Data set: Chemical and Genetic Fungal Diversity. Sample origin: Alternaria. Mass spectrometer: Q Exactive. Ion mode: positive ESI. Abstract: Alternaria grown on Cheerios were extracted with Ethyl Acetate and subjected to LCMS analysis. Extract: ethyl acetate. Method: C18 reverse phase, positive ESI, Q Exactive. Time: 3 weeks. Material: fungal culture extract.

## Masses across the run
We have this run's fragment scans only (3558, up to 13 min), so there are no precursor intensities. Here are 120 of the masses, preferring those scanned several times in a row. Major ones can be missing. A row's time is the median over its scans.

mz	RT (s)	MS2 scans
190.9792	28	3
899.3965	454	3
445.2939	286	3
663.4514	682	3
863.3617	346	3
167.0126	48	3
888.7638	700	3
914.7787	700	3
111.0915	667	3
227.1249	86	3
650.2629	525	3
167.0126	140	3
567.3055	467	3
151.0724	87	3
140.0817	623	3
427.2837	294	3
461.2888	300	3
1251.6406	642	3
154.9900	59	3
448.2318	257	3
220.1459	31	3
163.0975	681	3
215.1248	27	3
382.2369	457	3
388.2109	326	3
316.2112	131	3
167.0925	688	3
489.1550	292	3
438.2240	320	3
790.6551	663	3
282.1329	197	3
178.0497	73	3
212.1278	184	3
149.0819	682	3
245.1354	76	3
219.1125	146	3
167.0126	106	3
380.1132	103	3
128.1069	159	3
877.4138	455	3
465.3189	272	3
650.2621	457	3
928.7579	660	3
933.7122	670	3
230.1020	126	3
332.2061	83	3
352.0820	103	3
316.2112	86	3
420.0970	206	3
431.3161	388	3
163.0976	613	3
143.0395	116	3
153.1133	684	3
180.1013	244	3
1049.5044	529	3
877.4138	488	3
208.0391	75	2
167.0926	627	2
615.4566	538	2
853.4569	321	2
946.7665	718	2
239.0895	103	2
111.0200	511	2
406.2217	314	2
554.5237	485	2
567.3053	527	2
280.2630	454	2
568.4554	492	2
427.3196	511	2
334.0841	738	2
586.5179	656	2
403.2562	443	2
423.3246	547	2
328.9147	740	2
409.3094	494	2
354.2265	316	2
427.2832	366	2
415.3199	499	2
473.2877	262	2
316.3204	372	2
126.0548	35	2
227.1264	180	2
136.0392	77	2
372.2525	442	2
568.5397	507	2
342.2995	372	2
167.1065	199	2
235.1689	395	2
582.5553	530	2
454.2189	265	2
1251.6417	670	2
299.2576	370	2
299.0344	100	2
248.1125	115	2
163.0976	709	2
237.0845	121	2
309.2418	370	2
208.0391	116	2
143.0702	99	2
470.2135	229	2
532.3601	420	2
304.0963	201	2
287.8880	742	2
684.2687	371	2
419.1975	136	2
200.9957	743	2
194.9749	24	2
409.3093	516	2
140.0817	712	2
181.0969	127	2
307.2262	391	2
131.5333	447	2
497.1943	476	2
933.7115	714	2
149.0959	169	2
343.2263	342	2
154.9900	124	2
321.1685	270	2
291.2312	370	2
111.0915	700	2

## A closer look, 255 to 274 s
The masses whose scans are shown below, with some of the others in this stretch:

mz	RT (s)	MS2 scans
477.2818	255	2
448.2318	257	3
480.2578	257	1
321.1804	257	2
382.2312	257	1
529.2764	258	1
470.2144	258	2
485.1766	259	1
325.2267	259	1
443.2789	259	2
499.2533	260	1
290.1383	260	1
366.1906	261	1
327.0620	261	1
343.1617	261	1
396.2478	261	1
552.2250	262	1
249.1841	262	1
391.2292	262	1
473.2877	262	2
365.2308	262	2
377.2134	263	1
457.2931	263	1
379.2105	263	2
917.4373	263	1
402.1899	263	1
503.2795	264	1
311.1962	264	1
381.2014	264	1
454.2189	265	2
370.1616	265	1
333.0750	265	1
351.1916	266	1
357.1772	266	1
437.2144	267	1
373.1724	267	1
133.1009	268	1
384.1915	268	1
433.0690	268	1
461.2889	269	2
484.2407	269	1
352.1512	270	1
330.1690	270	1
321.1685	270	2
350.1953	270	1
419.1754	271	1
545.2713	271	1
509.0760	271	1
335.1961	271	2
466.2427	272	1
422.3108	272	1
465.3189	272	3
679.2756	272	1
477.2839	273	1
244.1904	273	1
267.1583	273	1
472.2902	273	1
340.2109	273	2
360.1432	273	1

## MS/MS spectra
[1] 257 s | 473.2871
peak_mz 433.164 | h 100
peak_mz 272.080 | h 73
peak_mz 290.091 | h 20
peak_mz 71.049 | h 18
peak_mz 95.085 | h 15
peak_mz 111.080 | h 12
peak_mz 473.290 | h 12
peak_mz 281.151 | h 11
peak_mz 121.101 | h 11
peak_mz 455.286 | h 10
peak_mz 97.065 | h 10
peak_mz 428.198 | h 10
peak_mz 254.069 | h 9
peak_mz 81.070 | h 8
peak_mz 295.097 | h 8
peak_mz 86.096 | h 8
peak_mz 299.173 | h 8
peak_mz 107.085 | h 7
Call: Best ion formula, uncertain: C28H41O6+. A better scan would help confirm this. Some main peaks are unassigned, so the spectrum may be mixed.

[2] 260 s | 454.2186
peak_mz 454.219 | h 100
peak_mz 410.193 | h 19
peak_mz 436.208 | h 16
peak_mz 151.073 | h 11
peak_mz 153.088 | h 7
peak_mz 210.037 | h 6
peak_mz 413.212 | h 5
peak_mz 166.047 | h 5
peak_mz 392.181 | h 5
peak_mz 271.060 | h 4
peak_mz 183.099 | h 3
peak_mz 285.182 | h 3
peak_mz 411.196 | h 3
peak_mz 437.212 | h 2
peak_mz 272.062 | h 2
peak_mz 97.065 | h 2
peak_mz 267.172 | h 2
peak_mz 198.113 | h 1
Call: Likely formula C24H33NO6 ([M+Na]+, ion C24H33NNaO6+). Estimated probability 0.91.

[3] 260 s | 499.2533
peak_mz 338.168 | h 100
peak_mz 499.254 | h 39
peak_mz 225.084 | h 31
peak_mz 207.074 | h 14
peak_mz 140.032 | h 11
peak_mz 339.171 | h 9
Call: Fragments: 338.168 C14H25N3NaO5+, 225.084 C8H14N2NaO4+, 207.074 C8H12N2NaO3+, 140.032 C4H7NNaO3+. Best ion formula, uncertain: C24H36N4NaO6+. Estimated probability 0.54.

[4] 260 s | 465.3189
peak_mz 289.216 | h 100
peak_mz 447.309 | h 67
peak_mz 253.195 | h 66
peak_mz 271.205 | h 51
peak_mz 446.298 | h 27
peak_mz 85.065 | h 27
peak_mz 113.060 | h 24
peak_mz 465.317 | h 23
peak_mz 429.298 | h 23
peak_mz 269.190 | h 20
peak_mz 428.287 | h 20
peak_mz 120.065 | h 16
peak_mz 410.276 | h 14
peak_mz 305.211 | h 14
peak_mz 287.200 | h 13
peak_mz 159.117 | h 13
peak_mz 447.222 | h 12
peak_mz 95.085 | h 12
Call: Likely formula C27H44O6 ([M+H]+, ion C27H45O6+). Estimated probability 0.92. Class: Steroids and steroid derivatives.

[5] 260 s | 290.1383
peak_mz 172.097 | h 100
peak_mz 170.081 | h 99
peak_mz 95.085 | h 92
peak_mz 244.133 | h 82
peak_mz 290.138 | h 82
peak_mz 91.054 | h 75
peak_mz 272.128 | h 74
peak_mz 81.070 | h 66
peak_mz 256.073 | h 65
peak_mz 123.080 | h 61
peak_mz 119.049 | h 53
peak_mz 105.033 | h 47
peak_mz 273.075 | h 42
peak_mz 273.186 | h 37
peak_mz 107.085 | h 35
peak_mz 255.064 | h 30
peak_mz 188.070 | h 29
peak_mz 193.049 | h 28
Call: Assigned ions: 172.097 C8H14NO3+, 170.081 C8H12NO3+, 95.085 C7H11+. Ion formula C16H20NO4+; adduct and structure open. Estimated probability 1.00.
Chance of each structure for C16H16O4 [M+NH4]+: 0.20 2',6'-dihydroxy-4'-methoxydihydrochalcone, COc1cc(O)c(C(=O)CCc2ccccc2)c(O)c1; 0.03 3'-Methyl-2',4',6'-trihydroxydihydrochalcone, Cc1c(O)cc(O)c(C(=O)CCc2ccccc2)c1O; 0.77 not listed

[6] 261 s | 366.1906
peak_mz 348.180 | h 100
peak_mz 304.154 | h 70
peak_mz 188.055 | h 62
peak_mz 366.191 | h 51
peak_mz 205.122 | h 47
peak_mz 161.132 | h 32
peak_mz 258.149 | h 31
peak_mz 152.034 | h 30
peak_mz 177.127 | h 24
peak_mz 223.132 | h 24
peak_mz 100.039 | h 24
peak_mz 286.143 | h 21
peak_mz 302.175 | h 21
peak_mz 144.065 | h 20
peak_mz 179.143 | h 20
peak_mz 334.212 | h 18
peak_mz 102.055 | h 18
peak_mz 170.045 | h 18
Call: Assigned product ions: 348.180 C19H26NO5+, 304.154 C17H22NO4+, 258.149 C16H20NO2+, 205.122 C13H17O2+, 188.055 C7H10NO5+, 161.132 C12H17+. Likely formula C19H27NO6 ([M+H]+, ion C19H28NO6+). Estimated probability 0.97.

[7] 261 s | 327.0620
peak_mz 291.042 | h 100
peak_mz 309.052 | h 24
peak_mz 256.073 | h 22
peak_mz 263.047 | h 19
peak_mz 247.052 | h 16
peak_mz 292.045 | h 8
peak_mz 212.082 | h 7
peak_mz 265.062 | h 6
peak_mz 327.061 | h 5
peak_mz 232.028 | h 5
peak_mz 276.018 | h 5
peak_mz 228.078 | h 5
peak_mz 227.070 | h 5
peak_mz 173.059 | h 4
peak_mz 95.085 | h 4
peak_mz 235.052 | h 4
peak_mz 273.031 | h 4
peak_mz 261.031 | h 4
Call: Likely formula C15H15ClO6 ([M+H]+, ion C15H16ClO6+). Estimated probability 0.97.

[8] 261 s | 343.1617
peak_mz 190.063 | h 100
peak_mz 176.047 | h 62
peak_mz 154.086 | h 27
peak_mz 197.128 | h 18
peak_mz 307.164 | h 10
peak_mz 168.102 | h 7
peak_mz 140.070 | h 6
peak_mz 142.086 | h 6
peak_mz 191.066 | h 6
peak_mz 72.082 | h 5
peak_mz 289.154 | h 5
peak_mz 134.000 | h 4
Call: Best ion formula, uncertain: C17H24N2NaO4+. A better scan would help confirm this. Estimated probability 0.72.

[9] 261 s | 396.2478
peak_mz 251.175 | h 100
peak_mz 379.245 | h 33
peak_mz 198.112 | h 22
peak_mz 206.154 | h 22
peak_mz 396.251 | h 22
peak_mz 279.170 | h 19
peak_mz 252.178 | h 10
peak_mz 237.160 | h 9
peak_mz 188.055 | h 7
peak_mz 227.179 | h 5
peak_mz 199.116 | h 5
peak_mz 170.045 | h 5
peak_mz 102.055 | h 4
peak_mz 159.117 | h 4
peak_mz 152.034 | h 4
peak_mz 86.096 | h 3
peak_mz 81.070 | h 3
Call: Best ion formula, uncertain: C20H34N3O5+. Estimated probability 0.73.

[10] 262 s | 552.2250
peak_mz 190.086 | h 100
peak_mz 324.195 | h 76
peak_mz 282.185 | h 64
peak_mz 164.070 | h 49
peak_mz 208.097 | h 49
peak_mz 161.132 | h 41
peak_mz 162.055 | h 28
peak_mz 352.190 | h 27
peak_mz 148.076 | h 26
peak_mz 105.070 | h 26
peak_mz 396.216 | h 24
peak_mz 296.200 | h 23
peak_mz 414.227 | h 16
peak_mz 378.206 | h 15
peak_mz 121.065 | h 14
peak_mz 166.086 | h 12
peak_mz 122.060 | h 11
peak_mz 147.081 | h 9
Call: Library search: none. Tentative formulas, best first: C27H38NO9S+ 0.72. Assuming C27H38NO9S+: fragment formulas: 324.195 C21H26NO2+, 282.185 C19H24NO+, 190.086 C11H12NO2+, 164.070 C9H10NO2+.

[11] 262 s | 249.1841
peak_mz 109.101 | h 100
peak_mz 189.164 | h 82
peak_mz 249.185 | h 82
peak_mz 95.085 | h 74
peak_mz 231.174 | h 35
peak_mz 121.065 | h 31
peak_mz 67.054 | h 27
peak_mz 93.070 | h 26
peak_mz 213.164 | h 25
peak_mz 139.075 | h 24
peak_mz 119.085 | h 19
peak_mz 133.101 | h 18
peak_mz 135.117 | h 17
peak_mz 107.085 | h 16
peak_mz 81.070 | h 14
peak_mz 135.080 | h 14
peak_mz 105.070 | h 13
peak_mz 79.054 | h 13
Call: Ion formula C16H25O2+; adduct and structure open. Estimated probability 1.00.

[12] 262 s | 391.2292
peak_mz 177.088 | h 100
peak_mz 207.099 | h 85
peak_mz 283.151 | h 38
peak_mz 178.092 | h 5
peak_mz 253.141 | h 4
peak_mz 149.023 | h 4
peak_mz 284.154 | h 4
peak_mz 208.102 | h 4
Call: Fragment formulas: 207.099 C8H11N6O+, 177.088 C7H9N6+. Level 2: Hexa(methoxymethyl)melamine | C15H30N6O6 | [M+H]+ | COCN(COC)c1nc(N(COC)COC)nc(N(COC)COC)n1. Class: Organic nitrogen compounds > Organonitrogen compounds.

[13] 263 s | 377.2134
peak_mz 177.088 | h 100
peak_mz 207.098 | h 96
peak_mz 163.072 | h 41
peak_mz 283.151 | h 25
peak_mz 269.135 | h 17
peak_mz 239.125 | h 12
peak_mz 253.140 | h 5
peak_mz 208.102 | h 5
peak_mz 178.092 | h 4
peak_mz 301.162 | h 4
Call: Peaks explained: 301.162 C11H21N6O4+, 283.151 C11H19N6O3+, 207.098 C8H11N6O+, 177.088 C7H9N6+, 163.072 C6H7N6+. Level 2: C14H28N6O6 | [M+H]+ | COCN(CO)c1nc(N(COC)COC)nc(N(COC)COC)n1

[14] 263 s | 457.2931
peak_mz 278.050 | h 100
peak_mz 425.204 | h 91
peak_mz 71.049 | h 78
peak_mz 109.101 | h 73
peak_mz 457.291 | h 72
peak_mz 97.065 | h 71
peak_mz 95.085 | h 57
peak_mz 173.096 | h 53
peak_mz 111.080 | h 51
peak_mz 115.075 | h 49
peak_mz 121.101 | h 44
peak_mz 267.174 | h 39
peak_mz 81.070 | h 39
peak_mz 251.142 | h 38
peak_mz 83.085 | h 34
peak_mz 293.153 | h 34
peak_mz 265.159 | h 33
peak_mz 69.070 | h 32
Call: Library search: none. Formula: undetermined. Low-mass fragments fit 111.080 C7H11O+, 109.101 C8H13+, 97.065 C6H9O+, 95.085 C7H11+, 71.049 C4H7O+.

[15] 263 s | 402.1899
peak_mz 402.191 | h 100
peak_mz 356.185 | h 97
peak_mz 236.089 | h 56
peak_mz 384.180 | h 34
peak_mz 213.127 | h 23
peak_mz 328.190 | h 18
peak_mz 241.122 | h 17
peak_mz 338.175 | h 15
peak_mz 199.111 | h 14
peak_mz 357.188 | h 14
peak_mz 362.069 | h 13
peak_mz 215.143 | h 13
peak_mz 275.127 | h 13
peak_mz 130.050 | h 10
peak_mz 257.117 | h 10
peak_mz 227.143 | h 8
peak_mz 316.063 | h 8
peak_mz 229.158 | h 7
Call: Likely formula C22H27NO6 ([M+H]+, ion C22H28NO6+). Estimated probability 0.93.

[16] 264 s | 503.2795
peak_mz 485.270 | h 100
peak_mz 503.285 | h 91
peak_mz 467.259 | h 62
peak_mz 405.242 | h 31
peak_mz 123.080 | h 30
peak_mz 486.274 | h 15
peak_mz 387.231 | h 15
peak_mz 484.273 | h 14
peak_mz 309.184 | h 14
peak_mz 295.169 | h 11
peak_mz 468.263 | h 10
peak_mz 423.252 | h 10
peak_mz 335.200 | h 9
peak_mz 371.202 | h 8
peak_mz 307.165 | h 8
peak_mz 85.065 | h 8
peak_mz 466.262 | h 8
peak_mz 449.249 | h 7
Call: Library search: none. Formula: undetermined. Losses from the precursor: H2O to 485.270, 2 H2O to 467.259. Low-mass fragments fit 123.080 C8H11O+, 85.065 C5H9O+.

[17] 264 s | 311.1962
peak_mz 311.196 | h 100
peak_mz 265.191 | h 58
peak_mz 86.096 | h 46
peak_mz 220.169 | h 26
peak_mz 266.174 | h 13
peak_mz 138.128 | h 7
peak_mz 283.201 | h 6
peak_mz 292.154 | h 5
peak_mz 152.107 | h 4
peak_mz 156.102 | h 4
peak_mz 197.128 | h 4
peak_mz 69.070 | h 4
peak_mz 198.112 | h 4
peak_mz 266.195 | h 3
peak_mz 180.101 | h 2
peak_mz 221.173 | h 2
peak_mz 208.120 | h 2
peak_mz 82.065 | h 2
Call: Best ion formula, uncertain: C16H27N2O4+. A better scan would help confirm this. Estimated probability 0.79.

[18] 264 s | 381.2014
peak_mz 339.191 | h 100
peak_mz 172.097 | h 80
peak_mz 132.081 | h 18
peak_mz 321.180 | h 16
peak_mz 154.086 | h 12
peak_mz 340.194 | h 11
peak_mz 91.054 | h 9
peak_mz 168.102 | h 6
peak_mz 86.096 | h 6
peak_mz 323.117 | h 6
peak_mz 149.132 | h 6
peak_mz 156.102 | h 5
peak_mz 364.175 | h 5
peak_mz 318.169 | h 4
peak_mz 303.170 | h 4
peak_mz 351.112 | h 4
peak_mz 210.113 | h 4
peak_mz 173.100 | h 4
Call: Assigned product ions: 339.191 C17H27N2O5+, 172.097 C8H14NO3+. Best ion formula, uncertain: C19H29N2O6+. Estimated probability 0.74.

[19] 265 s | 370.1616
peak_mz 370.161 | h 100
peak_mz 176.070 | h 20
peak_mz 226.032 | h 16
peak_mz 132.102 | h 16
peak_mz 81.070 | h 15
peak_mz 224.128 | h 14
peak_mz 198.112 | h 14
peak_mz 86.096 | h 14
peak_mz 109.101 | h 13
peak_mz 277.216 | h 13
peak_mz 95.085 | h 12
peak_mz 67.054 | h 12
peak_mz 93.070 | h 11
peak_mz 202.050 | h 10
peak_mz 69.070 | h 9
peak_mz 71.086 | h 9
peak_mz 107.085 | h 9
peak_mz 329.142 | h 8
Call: Likely formula C19H25NO5 ([M+Na]+, ion C19H25NNaO5+). This ion alone may not settle the call. Estimated probability 0.85.

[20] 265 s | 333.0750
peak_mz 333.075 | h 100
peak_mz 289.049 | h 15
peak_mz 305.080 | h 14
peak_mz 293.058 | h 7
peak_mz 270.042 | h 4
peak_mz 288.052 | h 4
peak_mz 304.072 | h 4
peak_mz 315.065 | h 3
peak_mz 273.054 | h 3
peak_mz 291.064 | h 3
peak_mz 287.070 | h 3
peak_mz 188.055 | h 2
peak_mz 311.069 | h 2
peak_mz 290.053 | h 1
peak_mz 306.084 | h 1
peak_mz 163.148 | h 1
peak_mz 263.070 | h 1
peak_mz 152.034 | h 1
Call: Ion formula C20H13O5+; adduct and structure open. Estimated probability 0.99.
Chance of each structure for C20H12O5 [M+H]+: 0.22 O=C1CCC(O)=c2c1c(O)cc1c3ccc(O)c4c3-c(ccc4=O)c21; 0.20 1,4,9-trihydroxy-1,2-dihydroperylene-3,10-dione, O=c1ccc2c3c(c4ccc(O)c5c(=O)ccc2c45)C(O)CC(O)=c13; 0.07 Halenaquinone, CC12CCC(=O)c3coc(c31)C(=O)c1cc3c(cc12)C(=O)C=CC3=O; 0.51 not listed

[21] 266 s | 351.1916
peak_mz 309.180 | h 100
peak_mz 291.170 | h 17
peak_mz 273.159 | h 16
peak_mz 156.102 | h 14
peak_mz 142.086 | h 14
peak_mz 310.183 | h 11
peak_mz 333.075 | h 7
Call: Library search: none. Tentative formulas, best first: C18H27N2O5+ 0.69. If right, neutral C18H26N2O5, [M+H]+. Losses from the precursor: C2H2O to 309.180, C2H4O2 to 291.170. Low-mass fragments fit 156.102 C8H14NO2+, 142.086 C7H12NO2+.

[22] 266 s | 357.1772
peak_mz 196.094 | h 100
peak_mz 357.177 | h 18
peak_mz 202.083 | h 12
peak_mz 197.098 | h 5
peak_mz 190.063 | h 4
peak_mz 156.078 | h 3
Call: Likely formula C18H26N2O4 ([M+Na]+, ion C18H26N2NaO4+). Estimated probability 0.98. Class: Carboxylic acids and derivatives.
Chance of each structure for C18H26N2O4 [M+Na]+: 0.28 Simplicilliumtide H, CCC(C)C(NC(C)=O)C(=O)N(C)C(Cc1ccccc1)C(=O)O; 0.10 CC(=O)NC(CC(C)C)C(=O)N(C)C(Cc1ccccc1)C(=O)O (in silico); 0.06 CC(NC(=O)C(C)(C)C)C(=O)N(C)C(Cc1ccccc1)C(=O)O; 0.56 not listed

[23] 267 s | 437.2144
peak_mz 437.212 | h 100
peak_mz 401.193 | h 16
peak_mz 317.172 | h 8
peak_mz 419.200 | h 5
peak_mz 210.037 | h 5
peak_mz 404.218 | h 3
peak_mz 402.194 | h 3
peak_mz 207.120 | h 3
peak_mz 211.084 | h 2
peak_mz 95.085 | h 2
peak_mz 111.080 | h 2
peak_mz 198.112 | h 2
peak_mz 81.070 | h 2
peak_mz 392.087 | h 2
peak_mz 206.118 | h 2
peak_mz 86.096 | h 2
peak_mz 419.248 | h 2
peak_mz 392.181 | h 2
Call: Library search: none. Formula: undetermined. Losses from the precursor: 2 H2O to 401.193. Low-mass fragments fit 111.080 C7H11O+, 95.085 C7H11+, 86.096 C5H12N+, 81.070 C6H9+.

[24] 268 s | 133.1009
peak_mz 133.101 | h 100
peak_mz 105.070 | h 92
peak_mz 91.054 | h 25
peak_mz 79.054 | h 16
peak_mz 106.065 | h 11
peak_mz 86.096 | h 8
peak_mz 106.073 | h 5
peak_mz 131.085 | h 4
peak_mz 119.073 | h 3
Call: Ion formula C10H13+; adduct and structure open. Estimated probability 1.00.

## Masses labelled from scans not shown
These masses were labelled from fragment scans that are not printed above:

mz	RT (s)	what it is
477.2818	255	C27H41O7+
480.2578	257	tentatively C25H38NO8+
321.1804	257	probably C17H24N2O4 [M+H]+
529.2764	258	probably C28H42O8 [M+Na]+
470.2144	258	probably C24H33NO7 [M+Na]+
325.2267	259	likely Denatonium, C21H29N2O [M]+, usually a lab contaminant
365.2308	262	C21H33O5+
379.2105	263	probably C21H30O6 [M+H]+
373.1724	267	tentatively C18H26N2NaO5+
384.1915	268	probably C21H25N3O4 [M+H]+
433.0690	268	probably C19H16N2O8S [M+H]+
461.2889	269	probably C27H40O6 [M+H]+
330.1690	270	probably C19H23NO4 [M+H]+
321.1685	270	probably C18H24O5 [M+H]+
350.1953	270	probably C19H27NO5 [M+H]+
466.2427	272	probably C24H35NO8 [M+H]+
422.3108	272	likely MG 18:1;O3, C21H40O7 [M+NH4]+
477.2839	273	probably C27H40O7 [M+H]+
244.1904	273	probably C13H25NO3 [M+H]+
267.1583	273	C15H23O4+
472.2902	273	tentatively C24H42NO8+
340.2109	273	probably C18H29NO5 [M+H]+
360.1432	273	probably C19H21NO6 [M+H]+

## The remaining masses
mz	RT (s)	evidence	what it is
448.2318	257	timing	probably [M+H]+ of the molecule that gives 470.2144 (C24H33NO7)
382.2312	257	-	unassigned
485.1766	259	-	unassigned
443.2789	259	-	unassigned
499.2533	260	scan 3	tentatively C24H36N4NaO6+
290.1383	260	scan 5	C16H20NO4+
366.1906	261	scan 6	probably C19H27NO6 [M+H]+
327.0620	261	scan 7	probably C15H15ClO6 [M+H]+
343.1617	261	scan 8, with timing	probably [M+Na]+ of the molecule that gives 321.1804 (C17H24N2O4)
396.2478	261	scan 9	tentatively C20H34N3O5+
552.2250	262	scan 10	unassigned
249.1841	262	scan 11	C16H25O2+
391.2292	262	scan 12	putatively Hexa(methoxymethyl)melamine, C15H30N6O6 [M+H]+, usually a lab contaminant
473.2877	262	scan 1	tentatively C28H41O6+ (the spectrum may be mixed)
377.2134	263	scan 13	putatively COCN(CO)c1nc(N(COC)COC)nc(N(COC)COC)n1, C14H28N6O6 [M+H]+, usually a lab contaminant
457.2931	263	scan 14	unassigned
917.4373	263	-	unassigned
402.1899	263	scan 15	probably C22H27NO6 [M+H]+
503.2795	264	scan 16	unassigned
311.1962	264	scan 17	tentatively C16H27N2O4+
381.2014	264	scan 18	tentatively C19H29N2O6+
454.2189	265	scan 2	probably C24H33NO6 [M+Na]+
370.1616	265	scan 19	probably C19H25NO5 [M+Na]+
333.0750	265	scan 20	C20H13O5+
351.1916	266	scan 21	unassigned
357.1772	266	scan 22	probably C18H26N2O4 [M+Na]+
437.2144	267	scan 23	unassigned
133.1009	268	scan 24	C10H13+
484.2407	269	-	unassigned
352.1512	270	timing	probably [M+Na]+ of the molecule that gives 330.1690 (C19H23NO4)
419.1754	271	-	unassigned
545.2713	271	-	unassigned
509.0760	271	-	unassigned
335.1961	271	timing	probably [M+H]+ of the molecule that gives 357.1772 (C18H26N2O4)
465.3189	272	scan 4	probably C27H44O6 [M+H]+
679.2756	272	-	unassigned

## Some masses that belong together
- At 257 s, 2 masses probably come from one molecule, C17H24N2O4: 321.1804 [M+H]+ and 343.1617 [M+Na]+.
- At 258 s, 2 masses probably come from one molecule, C24H33NO7: 470.2144 [M+Na]+ and 448.2318 [M+H]+.
- At 266 s, 2 masses probably come from one molecule, C18H26N2O4: 357.1772 [M+Na]+ and 335.1961 [M+H]+.
- At 270 s, 2 masses probably come from one molecule, C19H23NO4: 330.1690 [M+H]+ and 352.1512 [M+Na]+.